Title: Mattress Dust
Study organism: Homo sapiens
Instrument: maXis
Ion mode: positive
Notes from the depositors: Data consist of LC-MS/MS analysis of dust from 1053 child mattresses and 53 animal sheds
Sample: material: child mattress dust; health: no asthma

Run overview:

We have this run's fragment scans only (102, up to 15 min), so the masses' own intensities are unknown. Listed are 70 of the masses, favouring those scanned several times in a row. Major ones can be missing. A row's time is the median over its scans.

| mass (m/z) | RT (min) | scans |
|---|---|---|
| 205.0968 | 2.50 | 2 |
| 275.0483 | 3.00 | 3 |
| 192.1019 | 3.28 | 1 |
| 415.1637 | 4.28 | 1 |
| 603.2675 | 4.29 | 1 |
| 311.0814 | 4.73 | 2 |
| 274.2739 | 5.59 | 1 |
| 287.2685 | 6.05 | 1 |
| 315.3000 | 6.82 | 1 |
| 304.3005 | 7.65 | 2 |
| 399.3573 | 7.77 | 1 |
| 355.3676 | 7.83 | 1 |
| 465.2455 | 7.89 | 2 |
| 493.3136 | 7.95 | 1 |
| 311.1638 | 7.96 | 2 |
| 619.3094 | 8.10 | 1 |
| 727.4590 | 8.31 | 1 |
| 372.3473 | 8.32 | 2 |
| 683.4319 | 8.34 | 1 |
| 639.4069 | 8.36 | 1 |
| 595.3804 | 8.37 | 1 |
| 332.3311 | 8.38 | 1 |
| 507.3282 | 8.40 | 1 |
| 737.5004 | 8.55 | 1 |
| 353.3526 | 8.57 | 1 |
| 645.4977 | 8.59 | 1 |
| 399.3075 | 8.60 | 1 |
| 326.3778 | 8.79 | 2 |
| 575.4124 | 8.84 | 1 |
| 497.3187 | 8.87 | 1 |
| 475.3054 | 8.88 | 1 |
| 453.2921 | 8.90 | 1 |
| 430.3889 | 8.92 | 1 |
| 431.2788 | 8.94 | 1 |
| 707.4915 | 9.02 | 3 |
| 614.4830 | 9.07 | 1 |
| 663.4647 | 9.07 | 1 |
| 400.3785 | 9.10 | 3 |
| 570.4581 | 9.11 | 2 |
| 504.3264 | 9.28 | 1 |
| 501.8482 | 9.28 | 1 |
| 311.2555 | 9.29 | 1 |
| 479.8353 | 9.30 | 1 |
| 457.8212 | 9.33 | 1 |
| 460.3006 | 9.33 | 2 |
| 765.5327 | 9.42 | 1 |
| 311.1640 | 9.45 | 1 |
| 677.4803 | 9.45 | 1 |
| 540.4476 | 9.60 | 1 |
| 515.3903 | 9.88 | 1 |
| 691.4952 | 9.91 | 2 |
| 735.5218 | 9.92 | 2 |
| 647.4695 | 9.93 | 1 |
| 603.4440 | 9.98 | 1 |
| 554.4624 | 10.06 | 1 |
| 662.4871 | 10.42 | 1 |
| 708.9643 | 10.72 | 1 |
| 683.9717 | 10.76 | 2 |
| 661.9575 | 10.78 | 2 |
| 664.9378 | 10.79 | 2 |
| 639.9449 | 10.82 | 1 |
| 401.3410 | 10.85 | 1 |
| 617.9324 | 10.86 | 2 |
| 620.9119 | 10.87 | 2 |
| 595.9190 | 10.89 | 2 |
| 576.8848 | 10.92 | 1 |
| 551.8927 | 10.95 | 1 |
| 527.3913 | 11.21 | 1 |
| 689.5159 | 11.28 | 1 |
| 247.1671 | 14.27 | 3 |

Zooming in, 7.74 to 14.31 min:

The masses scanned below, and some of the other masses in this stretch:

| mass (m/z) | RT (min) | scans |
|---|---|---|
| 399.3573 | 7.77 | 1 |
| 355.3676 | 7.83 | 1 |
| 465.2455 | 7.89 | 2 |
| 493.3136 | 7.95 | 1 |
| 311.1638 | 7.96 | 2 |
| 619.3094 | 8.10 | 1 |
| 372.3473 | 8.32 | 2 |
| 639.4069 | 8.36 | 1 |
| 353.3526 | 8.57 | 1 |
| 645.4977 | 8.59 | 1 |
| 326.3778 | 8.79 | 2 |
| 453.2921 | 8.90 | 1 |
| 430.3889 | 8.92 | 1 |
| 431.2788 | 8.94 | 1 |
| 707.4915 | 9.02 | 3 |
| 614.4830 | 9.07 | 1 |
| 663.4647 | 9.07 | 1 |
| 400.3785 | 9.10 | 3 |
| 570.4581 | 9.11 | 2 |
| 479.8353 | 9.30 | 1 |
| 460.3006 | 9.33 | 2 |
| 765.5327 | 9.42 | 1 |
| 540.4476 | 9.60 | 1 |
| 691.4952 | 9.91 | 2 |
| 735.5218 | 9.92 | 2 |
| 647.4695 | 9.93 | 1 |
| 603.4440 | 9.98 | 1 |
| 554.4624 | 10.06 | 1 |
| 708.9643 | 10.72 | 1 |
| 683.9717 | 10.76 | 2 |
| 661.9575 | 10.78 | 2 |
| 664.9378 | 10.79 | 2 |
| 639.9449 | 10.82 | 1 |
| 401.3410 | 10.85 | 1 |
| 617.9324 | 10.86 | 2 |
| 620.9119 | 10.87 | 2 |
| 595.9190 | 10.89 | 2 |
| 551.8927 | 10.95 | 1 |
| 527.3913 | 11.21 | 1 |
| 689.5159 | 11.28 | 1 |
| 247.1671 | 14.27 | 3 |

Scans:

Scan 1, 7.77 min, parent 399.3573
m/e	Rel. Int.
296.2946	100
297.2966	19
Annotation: [M+H]+ of C23H46N2O3; probably pendecamaine, CCCCCCCCCCCCCCCC(=O)NCCC[N+](C)(C)CC(=O)[O-] or a near isomer.
Annotated peaks:
m/z 296.2946 C19H38NO+

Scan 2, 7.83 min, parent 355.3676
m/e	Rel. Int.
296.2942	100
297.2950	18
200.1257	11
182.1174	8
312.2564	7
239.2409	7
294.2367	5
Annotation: Ion C22H47N2O+, likely [M]+ of C22H47N2O; structure open.
Annotated peaks:
m/z 296.2942 C19H38NO+ (loss of C3H9N)
Ranked candidates for C22H47N2O [M]+:
3-(hexadecanoylamino)propyl-trimethylazanium, CCCCCCCCCCCCCCCC(=O)NCCC[N+](C)(C)C (50%)
other (50%)

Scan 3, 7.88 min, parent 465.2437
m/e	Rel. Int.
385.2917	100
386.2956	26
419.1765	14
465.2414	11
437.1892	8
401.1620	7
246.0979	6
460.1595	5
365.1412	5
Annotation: [M+Na]+ of C20H42O8S; a weak lead is CCCCCCCCCCCCOCCOCCOCCOCCOS(=O)(=O)O or something close to it.
Annotated peaks:
m/z 385.2917 C20H42NaO5+ (loss of SO3)

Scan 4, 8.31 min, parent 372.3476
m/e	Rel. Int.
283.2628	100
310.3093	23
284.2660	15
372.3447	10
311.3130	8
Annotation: Ion C22H46NO3+, likely [M+H]+ of C22H45NO3; structure open.
Annotated peaks:
m/z 372.3447 C22H46NO3+ (precursor)
m/z 310.3093 C20H40NO+ (loss of C2H6O2)
m/z 283.2628 C18H35O2+ (loss of C4H11NO)
Ranked candidates for C22H46NO3 [M]+:
2-hexadecanoyloxyethyl-(2-hydroxyethyl)-dimethylazanium, CCCCCCCCCCCCCCCC(=O)OCC[N+](C)(C)CCO (11%)
other (89%)

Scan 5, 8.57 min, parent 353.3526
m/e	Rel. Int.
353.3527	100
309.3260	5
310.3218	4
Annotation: Best ion formula, uncertain: C22H45N2O+.
Annotated peaks:
m/z 353.3527 C22H45N2O+ (precursor)
m/z 309.3260 C20H41N2+ (loss of C2H4O)

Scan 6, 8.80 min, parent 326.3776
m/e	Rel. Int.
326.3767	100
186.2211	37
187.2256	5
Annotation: [M]+ of C22H48N; a weak lead is Didecyl-dimethylammonium, CCCCCCCCCC[N+](C)(C)CCCCCCCCCC or something close to it. A better scan would help confirm this.
Annotated peaks:
m/z 326.3767 C22H48N+ (precursor)
m/z 186.2211 C12H28N+

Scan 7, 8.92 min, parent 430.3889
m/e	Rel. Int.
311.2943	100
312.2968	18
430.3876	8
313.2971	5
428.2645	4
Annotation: [M]+ of C25H52NO4; a weak lead is bis(2-hydroxyethyl)-methyl-(2-octadecanoyloxyethyl)azanium, CCCCCCCCCCCCCCCCCC(=O)OCC[N+](C)(CCO)CCO or something close to it.
Annotated peaks:
m/z 430.3876 C25H52NO4+ (precursor)
m/z 311.2943 C20H39O2+

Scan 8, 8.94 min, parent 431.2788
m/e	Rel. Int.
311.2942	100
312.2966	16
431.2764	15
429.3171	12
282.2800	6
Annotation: Ion formula C26H39O5+; adduct and structure open. A better scan would help confirm this.

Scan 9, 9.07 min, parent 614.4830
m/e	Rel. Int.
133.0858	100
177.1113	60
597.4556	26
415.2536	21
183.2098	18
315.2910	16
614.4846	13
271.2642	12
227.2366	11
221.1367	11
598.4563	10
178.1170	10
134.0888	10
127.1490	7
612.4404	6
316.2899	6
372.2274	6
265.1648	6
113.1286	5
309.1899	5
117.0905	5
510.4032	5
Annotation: [M+NH4]+ of C31H64O10; a weak lead is CCCCCCCCCCCCCOCCOCCOCCOCCOCCOCCOCCOCCOCCO or something close to it.
Annotated peaks:
m/z 614.4846 C31H68NO10+ (precursor)
m/z 597.4556 C31H65O10+ (loss of NH3)
m/z 510.4032 C26H56NO8+
m/z 415.2536 C18H39O10+
m/z 315.2910 C19H39O3+
m/z 309.1899 C14H29O7+
m/z 271.2642 C17H35O2+
m/z 265.1648 C12H25O6+
m/z 227.2366 C15H31O+
m/z 221.1367 C10H21O5+
m/z 183.2098 C13H27+
m/z 133.0858 C6H13O3+
m/z 127.1490 C9H19+
m/z 117.0905 C6H13O2+
Ranked candidates for C31H64O10 [M+NH4]+:
CCCCCCCCCCCCCOCCOCCOCCOCCOCCOCCOCCOCCOCCO (37%)
CC(C)CCCCCCCCCCOCCOCCOCCOCCOCCOCCOCCOCCOCCO (6%)
CCCCCCCCCCC(C)COCCOCCOCCOCCOCCOCCOCCOCCOCCO (4%)
other (53%)

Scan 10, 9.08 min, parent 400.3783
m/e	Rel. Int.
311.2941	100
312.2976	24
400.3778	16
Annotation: [M]+ of C24H50NO3; a weak lead is 2-hydroxyethyl-dimethyl-(2-octadecanoyloxyethyl)azanium, CCCCCCCCCCCCCCCCCC(=O)OCC[N+](C)(C)CCO or something close to it.
Annotated peaks:
m/z 400.3778 C24H50NO3+ (precursor)
m/z 311.2941 C20H39O2+ (loss of C4H11NO)

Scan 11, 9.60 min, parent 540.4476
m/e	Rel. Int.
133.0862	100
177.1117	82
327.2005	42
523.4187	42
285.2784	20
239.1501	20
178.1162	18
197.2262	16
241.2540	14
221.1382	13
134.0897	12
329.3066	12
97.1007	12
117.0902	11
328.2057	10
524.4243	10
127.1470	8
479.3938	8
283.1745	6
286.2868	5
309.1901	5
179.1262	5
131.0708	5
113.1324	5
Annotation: Ion C28H62NO8+, likely [M+NH4]+ of C28H58O8; structure open. A better scan would help confirm this.
Annotated peaks:
m/z 523.4187 C28H59O8+ (loss of NH3)
m/z 479.3938 C26H55O7+ (loss of C2H7NO)
m/z 327.2005 C14H31O8+
m/z 285.2784 C18H37O2+
m/z 283.1745 C12H27O7+
m/z 241.2540 C16H33O+
m/z 239.1501 C10H23O6+
m/z 197.2262 C14H29+
m/z 179.1262 C8H19O4+
m/z 131.0708 C6H11O3+
m/z 127.1470 C9H19+
m/z 117.0902 C6H13O2+
m/z 113.1324 C8H17+
m/z 97.1007 C7H13+
Ranked candidates for C28H58O8 [M+NH4]+:
CCCCCCCCCCCCCCOCCOCCOCCOCCOCCOCCOCCO (36%)
other (64%)

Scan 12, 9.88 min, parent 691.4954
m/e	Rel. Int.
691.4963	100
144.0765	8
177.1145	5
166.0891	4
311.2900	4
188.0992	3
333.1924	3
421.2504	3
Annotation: Best ion formula, uncertain: C35H72NaO11+. A better scan would help confirm this.

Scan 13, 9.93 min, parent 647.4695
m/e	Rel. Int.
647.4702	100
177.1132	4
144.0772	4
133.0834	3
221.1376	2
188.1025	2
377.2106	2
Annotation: Ion C33H68NaO10+, likely [M+Na]+ of C33H68O10; structure open.
Annotated peaks:
m/z 647.4702 C33H68NaO10+ (precursor)
m/z 377.2106 C16H34NaO8+
m/z 221.1376 C10H21O5+
Ranked candidates for C33H68O10 [M+Na]+:
CCCCCCCCCCCCCCCOCCOCCOCCOCCOCCOCCOCCOCCOCCO (39%)
CCCCCCCCCCCCCOCCOCCOCCOCCOCCOCCOCCOCCOCCOCC (12%)
CCCCCCCCCCCCOCC(C)OCC(C)OCC(C)OCCOCCOCCOCCOCCOCCO (5%)
other (44%)

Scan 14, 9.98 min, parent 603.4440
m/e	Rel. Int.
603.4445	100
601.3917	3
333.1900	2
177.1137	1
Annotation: Ion C31H64NaO9+, likely [M+Na]+ of C31H64O9; structure open. A better scan would help confirm this.
Annotated peaks:
m/z 603.4445 C31H64NaO9+ (precursor)
m/z 333.1900 C14H30NaO7+
Ranked candidates for C31H64O9 [M+Na]+:
CCCCCCCCCCCCCCCOCCOCCOCCOCCOCCOCCOCCOCCO (20%)
CCCCCCCCCCCCCOCCOCCOCCOCCOCCOCCOCCOCCOCC (12%)
CCCCCCCCCCCCOCC(C)OCC(C)OCC(C)OCCOCCOCCOCCOCCO (3%)
other (65%)

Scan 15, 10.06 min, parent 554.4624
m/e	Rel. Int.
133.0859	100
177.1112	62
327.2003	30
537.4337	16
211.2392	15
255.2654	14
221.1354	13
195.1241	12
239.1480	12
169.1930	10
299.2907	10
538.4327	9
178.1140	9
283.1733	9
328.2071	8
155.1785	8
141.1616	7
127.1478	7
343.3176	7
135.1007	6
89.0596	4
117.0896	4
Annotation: [M+NH4]+ of C29H60O8; a weak lead is CCCCCCCCCCCCCCCOCCOCCOCCOCCOCCOCCOCCO or something close to it.
Annotated peaks:
m/z 538.4327 C28H60NO8+ (loss of CH4)
m/z 537.4337 C29H61O8+ (loss of NH3)
m/z 327.2003 C14H31O8+
m/z 299.2907 C19H39O2+
m/z 283.1733 C12H27O7+
m/z 255.2654 C17H35O+
m/z 239.1480 C10H23O6+
m/z 195.1241 C8H19O5+
m/z 169.1930 C12H25+
m/z 155.1785 C11H23+
m/z 135.1007 C6H15O3+
m/z 127.1478 C9H19+
m/z 117.0896 C6H13O2+

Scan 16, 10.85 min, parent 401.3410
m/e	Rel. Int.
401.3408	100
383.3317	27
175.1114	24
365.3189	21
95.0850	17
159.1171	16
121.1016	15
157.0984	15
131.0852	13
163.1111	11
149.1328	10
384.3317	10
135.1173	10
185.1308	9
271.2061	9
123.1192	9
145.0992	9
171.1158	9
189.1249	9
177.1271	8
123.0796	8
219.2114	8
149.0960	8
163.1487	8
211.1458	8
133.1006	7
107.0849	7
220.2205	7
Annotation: Ion C27H45O2+, likely [M+H]+ of C27H44O2; structure open.
Annotated peaks:
m/z 401.3408 C27H45O2+ (precursor)
m/z 383.3317 C27H43O+ (loss of H2O)
m/z 365.3189 C27H41+ (loss of 2 H2O)
m/z 271.2061 C19H27O+
m/z 219.2114 C16H27+
m/z 211.1458 C16H19+
m/z 185.1308 C14H17+
m/z 177.1271 C12H17O+
m/z 175.1114 C12H15O+
m/z 171.1158 C13H15+
m/z 163.1487 C12H19+
m/z 163.1111 C11H15O+
m/z 159.1171 C12H15+
m/z 149.1328 C11H17+
m/z 149.0960 C10H13O+
m/z 135.1173 C10H15+
m/z 133.1006 C10H13+
m/z 131.0852 C10H11+
m/z 123.0796 C8H11O+
m/z 121.1016 C9H13+
m/z 107.0849 C8H11+
m/z 95.0850 C7H11+

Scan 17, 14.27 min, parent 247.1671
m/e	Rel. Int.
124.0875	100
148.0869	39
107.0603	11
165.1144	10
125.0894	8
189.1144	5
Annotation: Best ion formula, uncertain: C12H19N6+.
Annotated peaks:
m/z 189.1144 C10H13N4+ (loss of C2H6N2)
m/z 165.1144 C8H13N4+ (loss of C4H6N2)
m/z 148.0869 C8H10N3+ (loss of C4H9N3)
m/z 124.0875 C6H10N3+
m/z 107.0603 C6H7N2+

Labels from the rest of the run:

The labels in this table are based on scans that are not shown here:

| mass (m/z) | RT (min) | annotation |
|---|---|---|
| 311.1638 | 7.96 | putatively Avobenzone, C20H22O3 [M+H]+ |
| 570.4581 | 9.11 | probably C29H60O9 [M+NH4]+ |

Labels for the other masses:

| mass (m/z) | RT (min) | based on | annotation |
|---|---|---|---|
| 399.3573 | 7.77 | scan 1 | likely pendecamaine or an isomer, C23H46N2O3 [M+H]+, usually a lab contaminant |
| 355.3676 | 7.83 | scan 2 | probably C22H47N2O [M]+ |
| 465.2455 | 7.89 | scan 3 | tentatively CCCCCCCCCCCCOCCOCCOCCOCCOS(=O)(=O)O or an isomer, C20H42O8S [M+Na]+, usually a lab contaminant |
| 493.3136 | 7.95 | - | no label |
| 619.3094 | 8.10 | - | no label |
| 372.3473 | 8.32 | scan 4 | probably C22H45NO3 [M+H]+ |
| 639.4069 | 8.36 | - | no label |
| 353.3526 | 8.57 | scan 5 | tentatively C22H45N2O+ |
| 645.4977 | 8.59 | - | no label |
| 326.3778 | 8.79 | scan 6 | tentatively Didecyl-dimethylammonium or an isomer, C22H48N [M]+, usually a lab contaminant |
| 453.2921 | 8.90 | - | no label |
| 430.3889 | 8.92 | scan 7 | tentatively bis(2-hydroxyethyl)-methyl-(2-octadecanoyloxyethyl)azanium or an isomer, C25H52NO4 [M]+, usually a lab contaminant |
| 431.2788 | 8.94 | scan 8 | probably C26H39O5+ |
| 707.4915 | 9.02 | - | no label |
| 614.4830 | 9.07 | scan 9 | tentatively CCCCCCCCCCCCCOCCOCCOCCOCCOCCOCCOCCOCCOCCO or an isomer, C31H64O10 [M+NH4]+, usually a lab contaminant |
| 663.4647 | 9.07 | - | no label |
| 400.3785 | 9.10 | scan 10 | tentatively 2-hydroxyethyl-dimethyl-(2-octadecanoyloxyethyl)azanium or an isomer, C24H50NO3 [M]+, usually a lab contaminant |
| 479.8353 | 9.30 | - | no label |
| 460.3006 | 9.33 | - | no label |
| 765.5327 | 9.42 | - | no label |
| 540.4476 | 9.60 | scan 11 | probably C28H58O8 [M+NH4]+ |
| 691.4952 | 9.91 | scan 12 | tentatively C35H72NaO11+ |
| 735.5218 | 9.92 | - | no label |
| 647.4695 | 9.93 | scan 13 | probably C33H68O10 [M+Na]+ |
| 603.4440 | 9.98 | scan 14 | probably C31H64O9 [M+Na]+ |
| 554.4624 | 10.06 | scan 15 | tentatively CCCCCCCCCCCCCCCOCCOCCOCCOCCOCCOCCOCCO or an isomer, C29H60O8 [M+NH4]+, usually a lab contaminant |
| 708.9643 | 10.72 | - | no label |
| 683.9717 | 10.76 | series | likely an ethoxylated polymer, one of a series with steps of C2H4O |
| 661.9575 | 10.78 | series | likely an ethoxylated polymer, one of a series with steps of C2H4O |
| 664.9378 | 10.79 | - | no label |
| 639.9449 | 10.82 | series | likely an ethoxylated polymer, one of a series with steps of C2H4O |
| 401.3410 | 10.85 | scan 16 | probably C27H44O2 [M+H]+ |
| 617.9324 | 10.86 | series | likely an ethoxylated polymer, one of a series with steps of C2H4O |
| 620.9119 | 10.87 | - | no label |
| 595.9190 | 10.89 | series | likely an ethoxylated polymer, one of a series with steps of C2H4O |
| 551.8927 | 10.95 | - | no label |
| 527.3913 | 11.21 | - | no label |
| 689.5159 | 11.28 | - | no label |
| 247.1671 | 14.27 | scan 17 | tentatively C12H19N6+ |